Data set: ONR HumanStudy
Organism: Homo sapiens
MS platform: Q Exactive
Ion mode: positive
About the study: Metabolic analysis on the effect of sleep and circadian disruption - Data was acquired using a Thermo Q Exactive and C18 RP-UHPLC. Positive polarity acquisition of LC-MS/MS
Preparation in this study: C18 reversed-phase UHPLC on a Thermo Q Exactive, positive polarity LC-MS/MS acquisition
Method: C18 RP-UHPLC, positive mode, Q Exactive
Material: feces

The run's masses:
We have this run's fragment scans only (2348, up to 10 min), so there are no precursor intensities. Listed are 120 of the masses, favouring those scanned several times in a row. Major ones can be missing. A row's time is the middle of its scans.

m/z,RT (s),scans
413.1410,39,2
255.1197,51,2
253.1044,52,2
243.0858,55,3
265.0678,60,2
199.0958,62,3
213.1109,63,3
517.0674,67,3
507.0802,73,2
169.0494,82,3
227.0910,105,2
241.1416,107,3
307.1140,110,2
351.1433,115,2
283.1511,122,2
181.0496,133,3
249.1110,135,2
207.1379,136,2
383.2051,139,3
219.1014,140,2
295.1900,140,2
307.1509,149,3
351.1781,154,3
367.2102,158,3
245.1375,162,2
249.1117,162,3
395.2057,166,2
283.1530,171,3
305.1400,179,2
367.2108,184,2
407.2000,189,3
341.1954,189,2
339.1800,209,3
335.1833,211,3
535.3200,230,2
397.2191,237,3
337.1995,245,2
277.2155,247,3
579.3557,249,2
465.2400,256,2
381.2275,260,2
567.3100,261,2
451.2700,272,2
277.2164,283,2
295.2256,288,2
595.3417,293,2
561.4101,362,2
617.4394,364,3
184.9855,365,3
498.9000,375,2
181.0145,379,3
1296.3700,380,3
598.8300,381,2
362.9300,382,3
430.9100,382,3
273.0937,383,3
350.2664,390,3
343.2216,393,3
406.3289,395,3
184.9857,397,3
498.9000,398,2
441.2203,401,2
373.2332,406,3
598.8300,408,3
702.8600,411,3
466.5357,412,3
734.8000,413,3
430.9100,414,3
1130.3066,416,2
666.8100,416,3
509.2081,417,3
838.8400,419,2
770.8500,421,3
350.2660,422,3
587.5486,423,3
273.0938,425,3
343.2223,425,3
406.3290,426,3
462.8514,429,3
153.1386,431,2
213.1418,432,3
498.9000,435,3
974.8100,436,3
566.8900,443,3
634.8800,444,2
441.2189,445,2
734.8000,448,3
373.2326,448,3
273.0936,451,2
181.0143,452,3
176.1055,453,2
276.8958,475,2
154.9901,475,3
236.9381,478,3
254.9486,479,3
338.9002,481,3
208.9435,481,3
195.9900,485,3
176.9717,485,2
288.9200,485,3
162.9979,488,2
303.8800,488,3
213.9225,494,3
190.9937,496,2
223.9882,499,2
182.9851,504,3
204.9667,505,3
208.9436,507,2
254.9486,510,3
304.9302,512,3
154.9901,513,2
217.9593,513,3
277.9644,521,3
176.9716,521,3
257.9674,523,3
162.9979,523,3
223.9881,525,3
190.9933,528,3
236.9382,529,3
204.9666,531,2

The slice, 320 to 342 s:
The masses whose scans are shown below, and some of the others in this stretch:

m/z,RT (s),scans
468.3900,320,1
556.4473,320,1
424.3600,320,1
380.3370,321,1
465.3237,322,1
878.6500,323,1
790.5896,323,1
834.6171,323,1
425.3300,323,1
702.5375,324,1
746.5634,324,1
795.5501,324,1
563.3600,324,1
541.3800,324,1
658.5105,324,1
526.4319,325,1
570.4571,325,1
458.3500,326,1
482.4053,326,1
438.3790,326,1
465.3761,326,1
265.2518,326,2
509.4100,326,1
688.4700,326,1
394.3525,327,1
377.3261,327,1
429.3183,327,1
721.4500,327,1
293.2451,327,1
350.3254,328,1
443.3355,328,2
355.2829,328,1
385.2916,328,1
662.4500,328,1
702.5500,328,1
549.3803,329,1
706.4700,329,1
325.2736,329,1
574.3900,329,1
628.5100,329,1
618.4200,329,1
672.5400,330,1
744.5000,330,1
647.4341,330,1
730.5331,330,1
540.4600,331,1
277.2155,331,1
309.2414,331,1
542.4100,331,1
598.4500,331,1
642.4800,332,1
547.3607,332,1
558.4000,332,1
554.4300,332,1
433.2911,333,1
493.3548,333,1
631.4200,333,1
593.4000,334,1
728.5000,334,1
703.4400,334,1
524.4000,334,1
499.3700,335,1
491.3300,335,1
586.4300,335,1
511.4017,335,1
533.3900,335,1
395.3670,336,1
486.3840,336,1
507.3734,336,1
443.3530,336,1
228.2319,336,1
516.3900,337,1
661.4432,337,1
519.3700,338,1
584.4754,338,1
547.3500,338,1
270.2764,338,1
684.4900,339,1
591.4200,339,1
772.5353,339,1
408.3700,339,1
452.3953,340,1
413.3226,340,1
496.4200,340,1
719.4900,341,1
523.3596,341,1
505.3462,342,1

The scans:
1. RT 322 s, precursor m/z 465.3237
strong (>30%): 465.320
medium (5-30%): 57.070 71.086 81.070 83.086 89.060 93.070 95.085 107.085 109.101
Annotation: Small ions: 89.060 C4H9O2+, 83.086 C6H11+, 71.086 C5H11+, 57.070 C4H9+. Tentative formulas, best first: C27H45O6+ 0.14. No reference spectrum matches.

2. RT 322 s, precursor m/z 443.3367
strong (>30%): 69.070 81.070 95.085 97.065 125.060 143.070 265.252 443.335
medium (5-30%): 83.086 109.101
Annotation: Ion formula probably C23H48NaO6+. This ion alone may not settle the call. Confidence 0.69.
Peak assignments:
- 443.335 = C23H48NaO6+ (precursor)
- 265.252 = C16H34NaO+
- 143.070 = C7H11O3+
- 125.060 = C7H9O2+
- 109.101 = C8H13+
- 97.065 = C6H9O+
- 95.085 = C7H11+
- 83.086 = C6H11+
- 81.070 = C6H9+
- 69.070 = C5H9+

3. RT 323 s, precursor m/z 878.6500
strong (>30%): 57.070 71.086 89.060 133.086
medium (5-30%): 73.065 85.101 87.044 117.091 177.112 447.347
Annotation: Tentatively CCCCCCCCCCCCCOCCOCCOCCOCCOCCOCCOCCOCCOCCOCCOCCOCCOCCOCCOCCO or a related isomer (C43H88O16, [M+NH4]+). Confidence 0.51. Likely class: Organooxygen compounds.
Ranked candidates for C43H88O16 [M+NH4]+:
- CCCCCCCCCCCCCOCCOCCOCCOCCOCCOCCOCCOCCOCCOCCOCCOCCOCCOCCOCCO 28%
- CC(C)CCCCCCCCCCOCCOCCOCCOCCOCCOCCOCCOCCOCCOCCOCCOCCOCCOCCOCCO 7%
- none of these 65%
Peak assignments:
- 447.347 = C28H47O4+
- 177.112 = C8H17O4+
- 133.086 = C6H13O3+
- 117.091 = C6H13O2+
- 89.060 = C4H9O2+
- 87.044 = C4H7O2+
- 85.101 = C6H13+
- 73.065 = C4H9O+
- 71.086 = C5H11+
- 57.070 = C4H9+

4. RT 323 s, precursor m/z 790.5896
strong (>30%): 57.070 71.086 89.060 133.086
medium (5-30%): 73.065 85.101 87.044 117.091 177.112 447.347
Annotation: C39H84NO14+; most likely C39H80O14 as [M+NH4]+. No structure assigned. Confidence 0.90. Likely class: Organooxygen compounds.
Ranked candidates for C39H80O14 [M+NH4]+:
- CCCCCCCCCCCCCOCCOCCOCCOCCOCCOCCOCCOCCOCCOCCOCCOCCOCCO 26%
- CC(C)CCCCCCCCCCOCCOCCOCCOCCOCCOCCOCCOCCOCCOCCOCCOCCOCCO 5%
- none of these 69%
Peak assignments:
- 177.112 = C8H17O4+
- 133.086 = C6H13O3+
- 117.091 = C6H13O2+
- 89.060 = C4H9O2+
- 87.044 = C4H7O2+
- 85.101 = C6H13+
- 73.065 = C4H9O+
- 71.086 = C5H11+
- 57.070 = C4H9+

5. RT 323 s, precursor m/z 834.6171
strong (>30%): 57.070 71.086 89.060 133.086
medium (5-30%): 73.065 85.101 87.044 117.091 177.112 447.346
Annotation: C41H88NO15+; most likely C41H84O15 as [M+NH4]+. No structure assigned. Confidence 0.83. Likely class: Organooxygen compounds.
Ranked candidates for C41H84O15 [M+NH4]+:
- CCCCCCCCCCCCCOCCOCCOCCOCCOCCOCCOCCOCCOCCOCCOCCOCCOCCOCCO 28%
- CC(C)CCCCCCCCCCOCCOCCOCCOCCOCCOCCOCCOCCOCCOCCOCCOCCOCCOCCO 6%
- none of these 66%
Peak assignments:
- 447.346 = C28H47O4+
- 177.112 = C8H17O4+
- 133.086 = C6H13O3+
- 117.091 = C6H13O2+
- 89.060 = C4H9O2+
- 87.044 = C4H7O2+
- 85.101 = C6H13+
- 73.065 = C4H9O+
- 71.086 = C5H11+
- 57.070 = C4H9+

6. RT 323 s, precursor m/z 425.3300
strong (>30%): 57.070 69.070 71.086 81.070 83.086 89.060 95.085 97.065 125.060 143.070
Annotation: Small ions: 89.060 C4H9O2+, 83.086 C6H11+, 71.086 C5H11+, 69.070 C5H9+, 57.070 C4H9+. Tentative formulas, best first: C25H45O5+ 0.16. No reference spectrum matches.

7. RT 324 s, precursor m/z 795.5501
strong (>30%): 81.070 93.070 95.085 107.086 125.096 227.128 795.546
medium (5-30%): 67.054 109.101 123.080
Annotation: Comes out with scan 4, and the two masses fit one molecule, C39H80O14, as [M+NH4]+ there and [M+Na]+ here. So this ion is probably C39H80NaO14+.
Peak assignments:
- 795.546 = C39H80NaO14+ (precursor)
- 109.101 = C8H13+
- 107.086 = C8H11+
- 95.085 = C7H11+
- 93.070 = C7H9+
- 81.070 = C6H9+
- 67.054 = C5H7+

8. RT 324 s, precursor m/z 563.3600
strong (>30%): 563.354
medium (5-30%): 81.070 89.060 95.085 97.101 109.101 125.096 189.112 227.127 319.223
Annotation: C30H52NaO8+; most likely C30H52O8 as [M+Na]+. No structure assigned. This ion alone may not settle the call. Confidence 0.79.
Peak assignments:
- 563.354 = C30H52NaO8+ (precursor)
- 319.223 = C18H32NaO3+
- 189.112 = C9H17O4+
- 109.101 = C8H13+
- 97.101 = C7H13+
- 95.085 = C7H11+
- 81.070 = C6H9+

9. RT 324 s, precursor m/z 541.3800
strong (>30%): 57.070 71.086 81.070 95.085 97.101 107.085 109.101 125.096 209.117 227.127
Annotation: Appears at about the same time as scan 8, and the two masses fit one molecule, C30H52O8, as [M+Na]+ there and [M+H]+ here. From this scan alone: Small ions: 97.101 C7H13+, 71.086 C5H11+, 57.070 C4H9+. Formula: undetermined. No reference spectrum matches.

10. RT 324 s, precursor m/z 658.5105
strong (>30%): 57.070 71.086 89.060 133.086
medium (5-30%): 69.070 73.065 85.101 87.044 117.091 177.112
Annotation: Tentatively C13-Alcohol-10-ethoxylate, CCCCCCCCCCCCCOCCOCCOCCOCCOCCOCCOCCOCCOCCOCCO or a related isomer (C33H68O11, [M+NH4]+). Confidence 0.52. Likely class: Organooxygen compounds.
Ranked candidates for C33H68O11 [M+NH4]+:
- C13-Alcohol-10-ethoxylate, CCCCCCCCCCCCCOCCOCCOCCOCCOCCOCCOCCOCCOCCOCCO 38%
- CC(C)CCCCCCCCCCOCCOCCOCCOCCOCCOCCOCCOCCOCCOCCO 4%
- none of these 58%
Peak assignments:
- 177.112 = C8H17O4+
- 133.086 = C6H13O3+
- 117.091 = C6H13O2+
- 89.060 = C4H9O2+
- 87.044 = C4H7O2+
- 85.101 = C6H13+
- 73.065 = C4H9O+
- 71.086 = C5H11+
- 69.070 = C5H9+
- 57.070 = C4H9+

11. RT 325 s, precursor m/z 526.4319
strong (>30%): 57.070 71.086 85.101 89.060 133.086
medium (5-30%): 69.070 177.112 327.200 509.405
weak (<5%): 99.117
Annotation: Tentatively CCCCCCCCCCCCCOCCOCCOCCOCCOCCOCCOCCO or a related isomer (C27H56O8, [M+NH4]+). Confidence 0.68. Likely class: Organooxygen compounds.
Peak assignments:
- 509.405 = C27H57O8+ loss of NH3
- 327.200 = C14H31O8+
- 99.117 = C7H15+
- 85.101 = C6H13+
- 71.086 = C5H11+
- 69.070 = C5H9+
- 57.070 = C4H9+

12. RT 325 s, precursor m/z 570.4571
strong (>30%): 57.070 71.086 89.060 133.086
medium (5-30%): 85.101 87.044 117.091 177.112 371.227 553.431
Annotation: Tentatively CCCCCCCCCCCCCOCCOCCOCCOCCOCCOCCOCCOCCO or a related isomer (C29H60O9, [M+NH4]+). Confidence 0.52. Likely class: Organooxygen compounds.
Ranked candidates for C29H60O9 [M+NH4]+:
- CCCCCCCCCCCCCOCCOCCOCCOCCOCCOCCOCCOCCO 41%
- CC(C)CCCCCCCCCCOCCOCCOCCOCCOCCOCCOCCOCCO 10%
- none of these 49%
Peak assignments:
- 553.431 = C29H61O9+ loss of NH3
- 371.227 = C16H35O9+
- 177.112 = C8H17O4+
- 133.086 = C6H13O3+
- 117.091 = C6H13O2+
- 89.060 = C4H9O2+
- 87.044 = C4H7O2+
- 85.101 = C6H13+
- 71.086 = C5H11+
- 57.070 = C4H9+

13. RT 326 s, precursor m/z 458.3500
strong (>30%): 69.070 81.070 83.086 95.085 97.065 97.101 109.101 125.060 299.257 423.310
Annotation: C25H48NO6+; most likely C25H44O6 as [M+NH4]+. No structure assigned. A better scan would help confirm this. Confidence 0.70.
Peak assignments:
- 423.310 = C25H43O5+ loss of H2O + NH3
- 299.257 = C18H35O3+
- 125.060 = C7H9O2+
- 109.101 = C8H13+
- 97.101 = C7H13+
- 97.065 = C6H9O+
- 95.085 = C7H11+
- 83.086 = C6H11+
- 81.070 = C6H9+
- 69.070 = C5H9+

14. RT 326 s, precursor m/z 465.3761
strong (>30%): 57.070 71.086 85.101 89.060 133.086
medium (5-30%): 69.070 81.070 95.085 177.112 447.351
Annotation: C25H53O7+; most likely C25H52O7 as [M+H]+. No structure assigned. Confidence 0.93. Likely class: Organooxygen compounds.
Peak assignments:
- 95.085 = C7H11+
- 85.101 = C6H13+
- 81.070 = C6H9+
- 71.086 = C5H11+
- 69.070 = C5H9+
- 57.070 = C4H9+

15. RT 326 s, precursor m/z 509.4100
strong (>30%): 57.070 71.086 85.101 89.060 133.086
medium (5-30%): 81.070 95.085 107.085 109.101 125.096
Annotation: Ion formula probably C27H57O8+. This ion alone may not settle the call. Confidence 0.71.
Peak assignments:
- 109.101 = C8H13+
- 107.085 = C8H11+
- 95.085 = C7H11+
- 85.101 = C6H13+
- 81.070 = C6H9+
- 71.086 = C5H11+
- 57.070 = C4H9+

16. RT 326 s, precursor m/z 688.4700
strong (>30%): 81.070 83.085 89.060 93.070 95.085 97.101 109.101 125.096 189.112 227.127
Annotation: Ion formula probably C36H66NO11+. This ion alone may not settle the call. Confidence 0.64.
Peak assignments:
- 227.127 = C12H19O4+
- 189.112 = C9H17O4+
- 109.101 = C8H13+
- 97.101 = C7H13+
- 95.085 = C7H11+
- 93.070 = C7H9+
- 89.060 = C4H9O2+
- 83.085 = C6H11+
- 81.070 = C6H9+

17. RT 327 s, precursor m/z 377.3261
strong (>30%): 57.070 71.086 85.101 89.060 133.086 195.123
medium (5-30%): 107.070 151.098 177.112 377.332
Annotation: Tentatively 2-[2-[2-(2-tridecoxyethoxy)ethoxy]ethoxy]ethanol, CCCCCCCCCCCCCOCCOCCOCCOCCO or a related isomer (C21H44O5, [M+H]+). Confidence 0.57. Likely class: Organooxygen compounds.
Peak assignments:
- 195.123 = C8H19O5+
- 107.070 = C4H11O3+
- 85.101 = C6H13+
- 71.086 = C5H11+
- 57.070 = C4H9+

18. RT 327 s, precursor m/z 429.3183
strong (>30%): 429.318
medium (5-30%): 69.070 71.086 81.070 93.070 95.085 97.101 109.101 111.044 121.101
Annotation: Tentatively Laureth-5, CCCCCCCCCCCCOCCOCCOCCOCCOCCO or a related isomer (C22H46O6, [M+Na]+). This ion alone may not settle the call. Confidence 0.63.
Peak assignments:
- 429.318 = C22H46NaO6+ (precursor)
- 111.044 = C6H7O2+
- 109.101 = C8H13+
- 97.101 = C7H13+
- 95.085 = C7H11+
- 93.070 = C7H9+
- 81.070 = C6H9+
- 71.086 = C5H11+
- 69.070 = C5H9+

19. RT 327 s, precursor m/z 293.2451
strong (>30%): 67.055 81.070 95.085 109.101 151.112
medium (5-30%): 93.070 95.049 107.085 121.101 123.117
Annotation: Tentatively the lipid FA 18:3 methyl ester (C19H32O2, [M+H]+). Confidence 0.57.
Peak assignments:
- 151.112 = C10H15O+
- 123.117 = C9H15+
- 109.101 = C8H13+
- 107.085 = C8H11+
- 95.085 = C7H11+
- 95.049 = C6H7O+
- 93.070 = C7H9+
- 81.070 = C6H9+
- 67.055 = C5H7+

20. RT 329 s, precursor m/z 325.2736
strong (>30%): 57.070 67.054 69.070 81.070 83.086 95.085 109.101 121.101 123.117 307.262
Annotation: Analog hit: FA 16:1 | [M+H-H2O]+ | delta +88.0524 | +C4H8O2. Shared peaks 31, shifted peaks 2. Ion formula C20H37O3+. The formula is firmer than the structure.
Peak assignments:
- 307.262 = C20H35O2+ loss of H2O
- 123.117 = C9H15+
- 109.101 = C8H13+
- 95.085 = C7H11+
- 83.086 = C6H11+
- 81.070 = C6H9+
- 69.070 = C5H9+
- 67.054 = C5H7+
- 57.070 = C4H9+

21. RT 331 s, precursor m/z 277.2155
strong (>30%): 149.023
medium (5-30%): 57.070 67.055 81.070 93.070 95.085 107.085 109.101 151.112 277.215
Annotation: Composition C18H29O2+; not identified further. Much of the strong signal is not assigned to this ion.

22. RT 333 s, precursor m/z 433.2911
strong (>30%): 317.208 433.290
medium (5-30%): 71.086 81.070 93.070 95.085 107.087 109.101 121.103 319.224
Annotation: C24H42NaO5+; most likely C24H42O5 as [M+Na]+. No structure assigned. Confidence 0.76.
Peak assignments:
- 433.290 = C24H42NaO5+ (precursor)
- 317.208 = C18H30NaO3+
- 109.101 = C8H13+
- 107.087 = C8H11+
- 95.085 = C7H11+
- 93.070 = C7H9+
- 81.070 = C6H9+
- 71.086 = C5H11+

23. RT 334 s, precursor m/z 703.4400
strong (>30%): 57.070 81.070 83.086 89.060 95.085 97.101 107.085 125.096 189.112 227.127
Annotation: Small ions: 97.101 C7H13+, 89.060 C4H9O2+, 83.086 C6H11+, 81.070 C6H9+, 57.070 C4H9+. Tentative formulas, best first: C40H63O10+ 0.11. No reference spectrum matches.

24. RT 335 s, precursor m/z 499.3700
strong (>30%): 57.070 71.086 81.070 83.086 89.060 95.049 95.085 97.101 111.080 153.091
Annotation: Small ions: 97.101 C7H13+, 89.060 C4H9O2+, 83.086 C6H11+, 71.086 C5H11+, 57.070 C4H9+. Formula: undetermined. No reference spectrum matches.

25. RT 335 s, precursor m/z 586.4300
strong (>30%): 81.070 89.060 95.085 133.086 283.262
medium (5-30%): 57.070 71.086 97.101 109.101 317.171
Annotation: Small ions: 97.101 C7H13+, 89.060 C4H9O2+, 71.086 C5H11+, 57.070 C4H9+. Formula: undetermined. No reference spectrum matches.

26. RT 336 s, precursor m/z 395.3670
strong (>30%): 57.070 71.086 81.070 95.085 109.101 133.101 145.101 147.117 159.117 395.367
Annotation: C29H47+; most likely C29H50O2 as [M+H-2H2O]+. No structure assigned. Confidence 0.86. Likely class: Steroids and steroid derivatives.
Peak assignments:
- 395.367 = C29H47+ (precursor)
- 159.117 = C12H15+
- 147.117 = C11H15+
- 145.101 = C11H13+
- 133.101 = C10H13+
- 109.101 = C8H13+
- 95.085 = C7H11+
- 81.070 = C6H9+
- 71.086 = C5H11+
- 57.070 = C4H9+

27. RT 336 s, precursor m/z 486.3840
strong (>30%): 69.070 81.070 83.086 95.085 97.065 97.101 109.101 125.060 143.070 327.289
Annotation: C27H52NO6+; most likely C27H48O6 as [M+NH4]+. No structure assigned. A better scan would help confirm this. Confidence 0.87.
Peak assignments:
- 327.289 = C20H39O3+
- 143.070 = C7H11O3+
- 125.060 = C7H9O2+
- 109.101 = C8H13+
- 97.101 = C7H13+
- 97.065 = C6H9O+
- 95.085 = C7H11+
- 83.086 = C6H11+
- 81.070 = C6H9+
- 69.070 = C5H9+

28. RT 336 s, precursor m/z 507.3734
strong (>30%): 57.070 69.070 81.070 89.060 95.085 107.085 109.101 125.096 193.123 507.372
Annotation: Small ions: 89.060 C4H9O2+, 69.070 C5H9+, 57.070 C4H9+. Formula: undetermined. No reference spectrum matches.

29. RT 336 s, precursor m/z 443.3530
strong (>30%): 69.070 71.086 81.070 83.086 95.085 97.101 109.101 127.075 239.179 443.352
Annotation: C29H47O3+; most likely C29H46O3 as [M+H]+. No structure assigned. Confidence 0.78.
Peak assignments:
- 443.352 = C29H47O3+ (precursor)
- 239.179 = C18H23+
- 127.075 = C7H11O2+
- 109.101 = C8H13+
- 97.101 = C7H13+
- 95.085 = C7H11+
- 83.086 = C6H11+
- 81.070 = C6H9+
- 71.086 = C5H11+
- 69.070 = C5H9+

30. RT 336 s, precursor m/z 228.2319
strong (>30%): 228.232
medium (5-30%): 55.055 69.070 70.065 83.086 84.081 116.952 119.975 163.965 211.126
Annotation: Ion formula probably C14H30NO+. A better scan would help confirm this.

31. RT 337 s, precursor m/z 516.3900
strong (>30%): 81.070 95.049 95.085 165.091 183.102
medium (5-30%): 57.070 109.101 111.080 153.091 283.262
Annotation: C28H54NO7+; most likely C28H50O7 as [M+NH4]+. No structure assigned. Confidence 0.80.
Peak assignments:
- 283.262 = C18H35O2+
- 183.102 = C10H15O3+
- 165.091 = C10H13O2+
- 153.091 = C9H13O2+
- 111.080 = C7H11O+
- 109.101 = C8H13+
- 95.085 = C7H11+
- 95.049 = C6H7O+
- 81.070 = C6H9+
- 57.070 = C4H9+

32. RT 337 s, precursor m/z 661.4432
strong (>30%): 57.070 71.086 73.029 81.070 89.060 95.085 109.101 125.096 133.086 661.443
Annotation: Ion formula probably C33H66NaO11+. This ion alone may not settle the call. Confidence 0.67.
Peak assignments:
- 661.443 = C33H66NaO11+ (precursor)
- 133.086 = C6H13O3+
- 109.101 = C8H13+
- 95.085 = C7H11+
- 89.060 = C4H9O2+
- 81.070 = C6H9+
- 73.029 = C3H5O2+
- 71.086 = C5H11+
- 57.070 = C4H9+

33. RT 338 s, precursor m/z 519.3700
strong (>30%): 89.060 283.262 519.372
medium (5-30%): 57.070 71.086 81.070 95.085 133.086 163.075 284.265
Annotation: Small ions: 89.060 C4H9O2+, 71.086 C5H11+, 57.070 C4H9+. Formula: undetermined. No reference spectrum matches.

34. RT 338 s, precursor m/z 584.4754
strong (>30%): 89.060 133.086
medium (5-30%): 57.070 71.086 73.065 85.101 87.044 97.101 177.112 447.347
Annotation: Tentatively CCCCCCCCCCCCCCOCCOCCOCCOCCOCCOCCOCCOCCO or a related isomer (C30H62O9, [M+NH4]+). Confidence 0.58. Likely class: Organooxygen compounds.
Peak assignments:
- 177.112 = C8H17O4+
- 133.086 = C6H13O3+
- 97.101 = C7H13+
- 89.060 = C4H9O2+
- 87.044 = C4H7O2+
- 85.101 = C6H13+
- 73.065 = C4H9O+
- 71.086 = C5H11+
- 57.070 = C4H9+

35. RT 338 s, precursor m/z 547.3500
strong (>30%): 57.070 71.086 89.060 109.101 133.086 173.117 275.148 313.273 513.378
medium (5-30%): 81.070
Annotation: Small ions: 89.060 C4H9O2+, 71.086 C5H11+, 57.070 C4H9+. Tentative formulas, best first: C28H51O10+ 0.11. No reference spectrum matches.

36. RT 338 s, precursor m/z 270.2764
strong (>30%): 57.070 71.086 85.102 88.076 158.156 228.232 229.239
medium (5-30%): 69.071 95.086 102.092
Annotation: Small ions: 69.071 C5H9+, 57.070 C4H9+. Tentative formulas, best first: C17H36NO+ 0.28. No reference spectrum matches.

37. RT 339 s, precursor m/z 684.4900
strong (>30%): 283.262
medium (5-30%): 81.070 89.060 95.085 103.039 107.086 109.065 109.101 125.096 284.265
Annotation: Ion formula probably C34H70NO12+. This spectrum alone may not be enough to confirm it. Confidence 0.56.
Peak assignments:
- 283.262 = C18H35O2+
- 109.101 = C8H13+
- 109.065 = C7H9O+
- 107.086 = C8H11+
- 103.039 = C4H7O3+
- 95.085 = C7H11+
- 89.060 = C4H9O2+
- 81.070 = C6H9+

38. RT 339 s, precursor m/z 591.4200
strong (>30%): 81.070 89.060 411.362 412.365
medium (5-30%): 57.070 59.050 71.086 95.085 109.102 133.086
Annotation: C35H59O7+; most likely C35H58O7 as [M+H]+. No structure assigned. A better scan would help confirm this. Confidence 0.78.
Ranked candidates for C35H58O7 [M+H]+:
- CCC(CCC(C)C1CCC2C3C(=O)C=C4CC(OC5OC(CO)C(O)C(O)C5O)CCC4(C)C3CCC12C)C(C)C 35%
- none of these 65%
Peak assignments:
- 411.362 = C29H47O+
- 109.102 = C8H13+
- 95.085 = C7H11+
- 81.070 = C6H9+
- 71.086 = C5H11+
- 59.050 = C3H7O+
- 57.070 = C4H9+

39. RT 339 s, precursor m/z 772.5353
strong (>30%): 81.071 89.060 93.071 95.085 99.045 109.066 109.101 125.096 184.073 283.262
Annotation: Small ions: 93.071 C7H9+, 89.060 C4H9O2+, 81.071 C6H9+. Formula: undetermined. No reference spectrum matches.

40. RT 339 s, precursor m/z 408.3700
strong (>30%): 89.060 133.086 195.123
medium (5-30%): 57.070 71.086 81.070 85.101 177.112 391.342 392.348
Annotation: Tentatively 2-[2-[2-(2-tetradecoxyethoxy)ethoxy]ethoxy]ethanol, CCCCCCCCCCCCCCOCCOCCOCCOCCO or a related isomer (C22H46O5, [M+NH4]+). Confidence 0.68. Likely class: Organooxygen compounds.
Peak assignments:
- 391.342 = C22H47O5+ loss of NH3
- 195.123 = C8H19O5+
- 85.101 = C6H13+
- 81.070 = C6H9+
- 71.086 = C5H11+
- 57.070 = C4H9+

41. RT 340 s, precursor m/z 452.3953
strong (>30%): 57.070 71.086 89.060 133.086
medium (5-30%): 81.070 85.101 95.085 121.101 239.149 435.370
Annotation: Tentatively CCCCCCCCCCCCCCOCCOCCOCCOCCOCCO or a related isomer (C24H50O6, [M+NH4]+). Confidence 0.51. Likely class: Organooxygen compounds.
Peak assignments:
- 435.370 = C24H51O6+ loss of NH3
- 239.149 = C10H23O6+
- 95.085 = C7H11+
- 85.101 = C6H13+
- 81.070 = C6H9+
- 71.086 = C5H11+
- 57.070 = C4H9+

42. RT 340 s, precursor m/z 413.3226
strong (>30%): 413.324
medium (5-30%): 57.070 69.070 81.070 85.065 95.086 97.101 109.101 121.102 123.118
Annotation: Elutes with scan 40, and the two masses fit one molecule, C22H46O5, as [M+NH4]+ there and [M+Na]+ here. From this scan alone: Small ions: 123.118 C9H15+, 97.101 C7H13+, 81.070 C6H9+, 69.070 C5H9+, 57.070 C4H9+. Tentative formulas, best first: C24H45O5+ 0.32. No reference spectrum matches.

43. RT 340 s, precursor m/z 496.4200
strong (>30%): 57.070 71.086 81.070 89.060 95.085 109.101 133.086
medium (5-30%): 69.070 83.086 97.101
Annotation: C26H58NO7+; most likely C26H54O7 as [M+NH4]+. No structure assigned. A better scan would help confirm this. Confidence 0.86.
Peak assignments:
- 109.101 = C8H13+
- 97.101 = C7H13+
- 95.085 = C7H11+
- 83.086 = C6H11+
- 81.070 = C6H9+
- 71.086 = C5H11+
- 69.070 = C5H9+
- 57.070 = C4H9+

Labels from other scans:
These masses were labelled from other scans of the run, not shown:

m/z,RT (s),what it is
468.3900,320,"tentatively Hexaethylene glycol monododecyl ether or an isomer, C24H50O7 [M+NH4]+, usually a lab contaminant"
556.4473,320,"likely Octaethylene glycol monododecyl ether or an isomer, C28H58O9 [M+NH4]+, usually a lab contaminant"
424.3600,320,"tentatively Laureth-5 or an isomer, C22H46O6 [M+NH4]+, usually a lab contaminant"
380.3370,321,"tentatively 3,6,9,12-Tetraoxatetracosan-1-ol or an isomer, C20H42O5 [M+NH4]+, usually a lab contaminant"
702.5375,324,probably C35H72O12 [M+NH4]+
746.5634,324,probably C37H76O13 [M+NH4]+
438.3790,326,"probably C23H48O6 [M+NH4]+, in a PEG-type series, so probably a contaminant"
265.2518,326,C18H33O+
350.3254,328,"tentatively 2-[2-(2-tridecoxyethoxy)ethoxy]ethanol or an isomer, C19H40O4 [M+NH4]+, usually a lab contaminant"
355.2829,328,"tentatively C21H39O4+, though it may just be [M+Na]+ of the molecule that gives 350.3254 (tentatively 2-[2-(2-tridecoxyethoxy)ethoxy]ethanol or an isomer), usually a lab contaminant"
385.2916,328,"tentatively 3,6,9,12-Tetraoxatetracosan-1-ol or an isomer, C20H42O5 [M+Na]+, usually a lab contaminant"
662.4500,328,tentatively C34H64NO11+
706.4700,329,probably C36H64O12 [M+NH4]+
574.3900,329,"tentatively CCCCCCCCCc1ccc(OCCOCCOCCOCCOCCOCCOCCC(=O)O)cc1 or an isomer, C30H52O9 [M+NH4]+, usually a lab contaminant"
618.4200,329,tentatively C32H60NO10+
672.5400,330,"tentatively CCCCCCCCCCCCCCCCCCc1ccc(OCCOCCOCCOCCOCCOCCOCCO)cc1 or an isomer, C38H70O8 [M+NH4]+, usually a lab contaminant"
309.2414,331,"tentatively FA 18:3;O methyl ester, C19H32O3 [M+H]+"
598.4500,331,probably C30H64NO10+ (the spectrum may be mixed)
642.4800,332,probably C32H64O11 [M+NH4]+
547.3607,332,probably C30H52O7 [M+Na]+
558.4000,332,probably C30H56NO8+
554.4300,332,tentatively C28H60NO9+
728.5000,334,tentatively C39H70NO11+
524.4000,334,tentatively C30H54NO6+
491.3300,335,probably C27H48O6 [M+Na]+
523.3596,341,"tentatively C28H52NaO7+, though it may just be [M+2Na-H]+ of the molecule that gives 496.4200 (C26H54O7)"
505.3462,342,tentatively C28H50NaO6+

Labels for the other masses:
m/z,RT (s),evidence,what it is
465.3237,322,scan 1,no label
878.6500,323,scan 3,"tentatively CCCCCCCCCCCCCOCCOCCOCCOCCOCCOCCOCCOCCOCCOCCOCCOCCOCCOCCOCCO or an isomer, C43H88O16 [M+NH4]+, usually a lab contaminant"
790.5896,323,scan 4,probably C39H80O14 [M+NH4]+
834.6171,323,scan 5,probably C41H84O15 [M+NH4]+
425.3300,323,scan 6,no label
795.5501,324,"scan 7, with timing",probably [M+Na]+ of the molecule that gives 790.5896 (C39H80O14)
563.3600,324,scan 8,probably C30H52O8 [M+Na]+
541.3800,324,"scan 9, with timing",probably [M+H]+ of the molecule that gives 563.3600 (C30H52O8)
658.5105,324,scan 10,"tentatively C13-Alcohol-10-ethoxylate or an isomer, C33H68O11 [M+NH4]+, usually a lab contaminant"
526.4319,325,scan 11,"tentatively CCCCCCCCCCCCCOCCOCCOCCOCCOCCOCCOCCO or an isomer, C27H56O8 [M+NH4]+, usually a lab contaminant"
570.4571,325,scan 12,"tentatively CCCCCCCCCCCCCOCCOCCOCCOCCOCCOCCOCCOCCO or an isomer, C29H60O9 [M+NH4]+, usually a lab contaminant"
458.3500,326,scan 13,probably C25H44O6 [M+NH4]+
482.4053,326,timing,probably [M+NH4]+ of the molecule that gives 465.3761 (C25H52O7)
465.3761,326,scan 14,probably C25H52O7 [M+H]+
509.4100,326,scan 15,tentatively C27H57O8+
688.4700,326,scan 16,tentatively C36H66NO11+
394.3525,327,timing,"probably [M+NH4]+ of the molecule that gives 377.3261 (C21H44O5), usually a lab contaminant"
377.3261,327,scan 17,"tentatively 2-[2-[2-(2-tridecoxyethoxy)ethoxy]ethoxy]ethanol or an isomer, C21H44O5 [M+H]+, usually a lab contaminant"
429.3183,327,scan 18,"tentatively Laureth-5 or an isomer, C22H46O6 [M+Na]+, usually a lab contaminant"
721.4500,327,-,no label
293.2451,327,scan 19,"tentatively FA 18:3 methyl ester, C19H32O2 [M+H]+"
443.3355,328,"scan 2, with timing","probably [M+Na]+ of the molecule that gives 438.3790 (C23H48O6), in a PEG-type series, so probably a contaminant"
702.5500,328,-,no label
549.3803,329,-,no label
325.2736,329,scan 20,C20H37O3+
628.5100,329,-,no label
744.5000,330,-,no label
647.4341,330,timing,probably [M+Na]+ of the molecule that gives 642.4800 (C32H64O11)
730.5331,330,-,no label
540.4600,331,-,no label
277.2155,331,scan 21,probably C18H29O2+ (the spectrum may be mixed)
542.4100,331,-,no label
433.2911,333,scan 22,probably C24H42O5 [M+Na]+
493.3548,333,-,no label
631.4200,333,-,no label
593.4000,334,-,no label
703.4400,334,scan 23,no label
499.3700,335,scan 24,no label
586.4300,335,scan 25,no label
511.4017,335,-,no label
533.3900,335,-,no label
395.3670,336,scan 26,probably C29H50O2 [M+H-2H2O]+
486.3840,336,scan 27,probably C27H48O6 [M+NH4]+
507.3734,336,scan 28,no label
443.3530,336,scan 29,probably C29H46O3 [M+H]+
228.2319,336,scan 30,tentatively C14H30NO+
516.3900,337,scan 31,probably C28H50O7 [M+NH4]+
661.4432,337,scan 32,tentatively C33H66NaO11+
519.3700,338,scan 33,no label
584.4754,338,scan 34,"tentatively CCCCCCCCCCCCCCOCCOCCOCCOCCOCCOCCOCCOCCO or an isomer, C30H62O9 [M+NH4]+, usually a lab contaminant"
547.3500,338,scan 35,no label
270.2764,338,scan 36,no label
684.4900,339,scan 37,tentatively C34H70NO12+
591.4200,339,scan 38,probably C35H58O7 [M+H]+
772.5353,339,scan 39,no label
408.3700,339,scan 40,"tentatively 2-[2-[2-(2-tetradecoxyethoxy)ethoxy]ethoxy]ethanol or an isomer, C22H46O5 [M+NH4]+, usually a lab contaminant"
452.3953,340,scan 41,"tentatively CCCCCCCCCCCCCCOCCOCCOCCOCCOCCO or an isomer, C24H50O6 [M+NH4]+, usually a lab contaminant"
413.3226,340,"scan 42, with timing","probably [M+Na]+ of the molecule that gives 408.3700 (C22H46O5), usually a lab contaminant"
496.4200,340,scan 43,probably C26H54O7 [M+NH4]+
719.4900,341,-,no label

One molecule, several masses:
- At 323 s, 2 masses probably come from one molecule, C39H80O14: 790.5896 [M+NH4]+ and 795.5501 [M+Na]+.
- At 324 s, 2 masses probably come from one molecule, C30H52O8: 563.3600 [M+Na]+ and 541.3800 [M+H]+.
- At 326 s, 2 masses probably come from one molecule, C23H48O6, in a PEG-type series, so probably a contaminant: 438.3790 [M+NH4]+ and 443.3355 [M+Na]+.
- At 326 s, 2 masses probably come from one molecule, C25H52O7: 465.3761 [M+H]+ and 482.4053 [M+NH4]+.
- At 327 s, 2 masses probably come from one molecule, tentatively 2-[2-[2-(2-tridecoxyethoxy)ethoxy]ethoxy]ethanol or an isomer (C21H44O5), usually a lab contaminant: 377.3261 [M+H]+ and 394.3525 [M+NH4]+.
- At 332 s, 2 masses probably come from one molecule, C32H64O11: 642.4800 [M+NH4]+ and 647.4341 [M+Na]+.
- At 339 s, 2 masses probably come from one molecule, tentatively 2-[2-[2-(2-tetradecoxyethoxy)ethoxy]ethoxy]ethanol or an isomer (C22H46O5), usually a lab contaminant: 408.3700 [M+NH4]+ and 413.3226 [M+Na]+.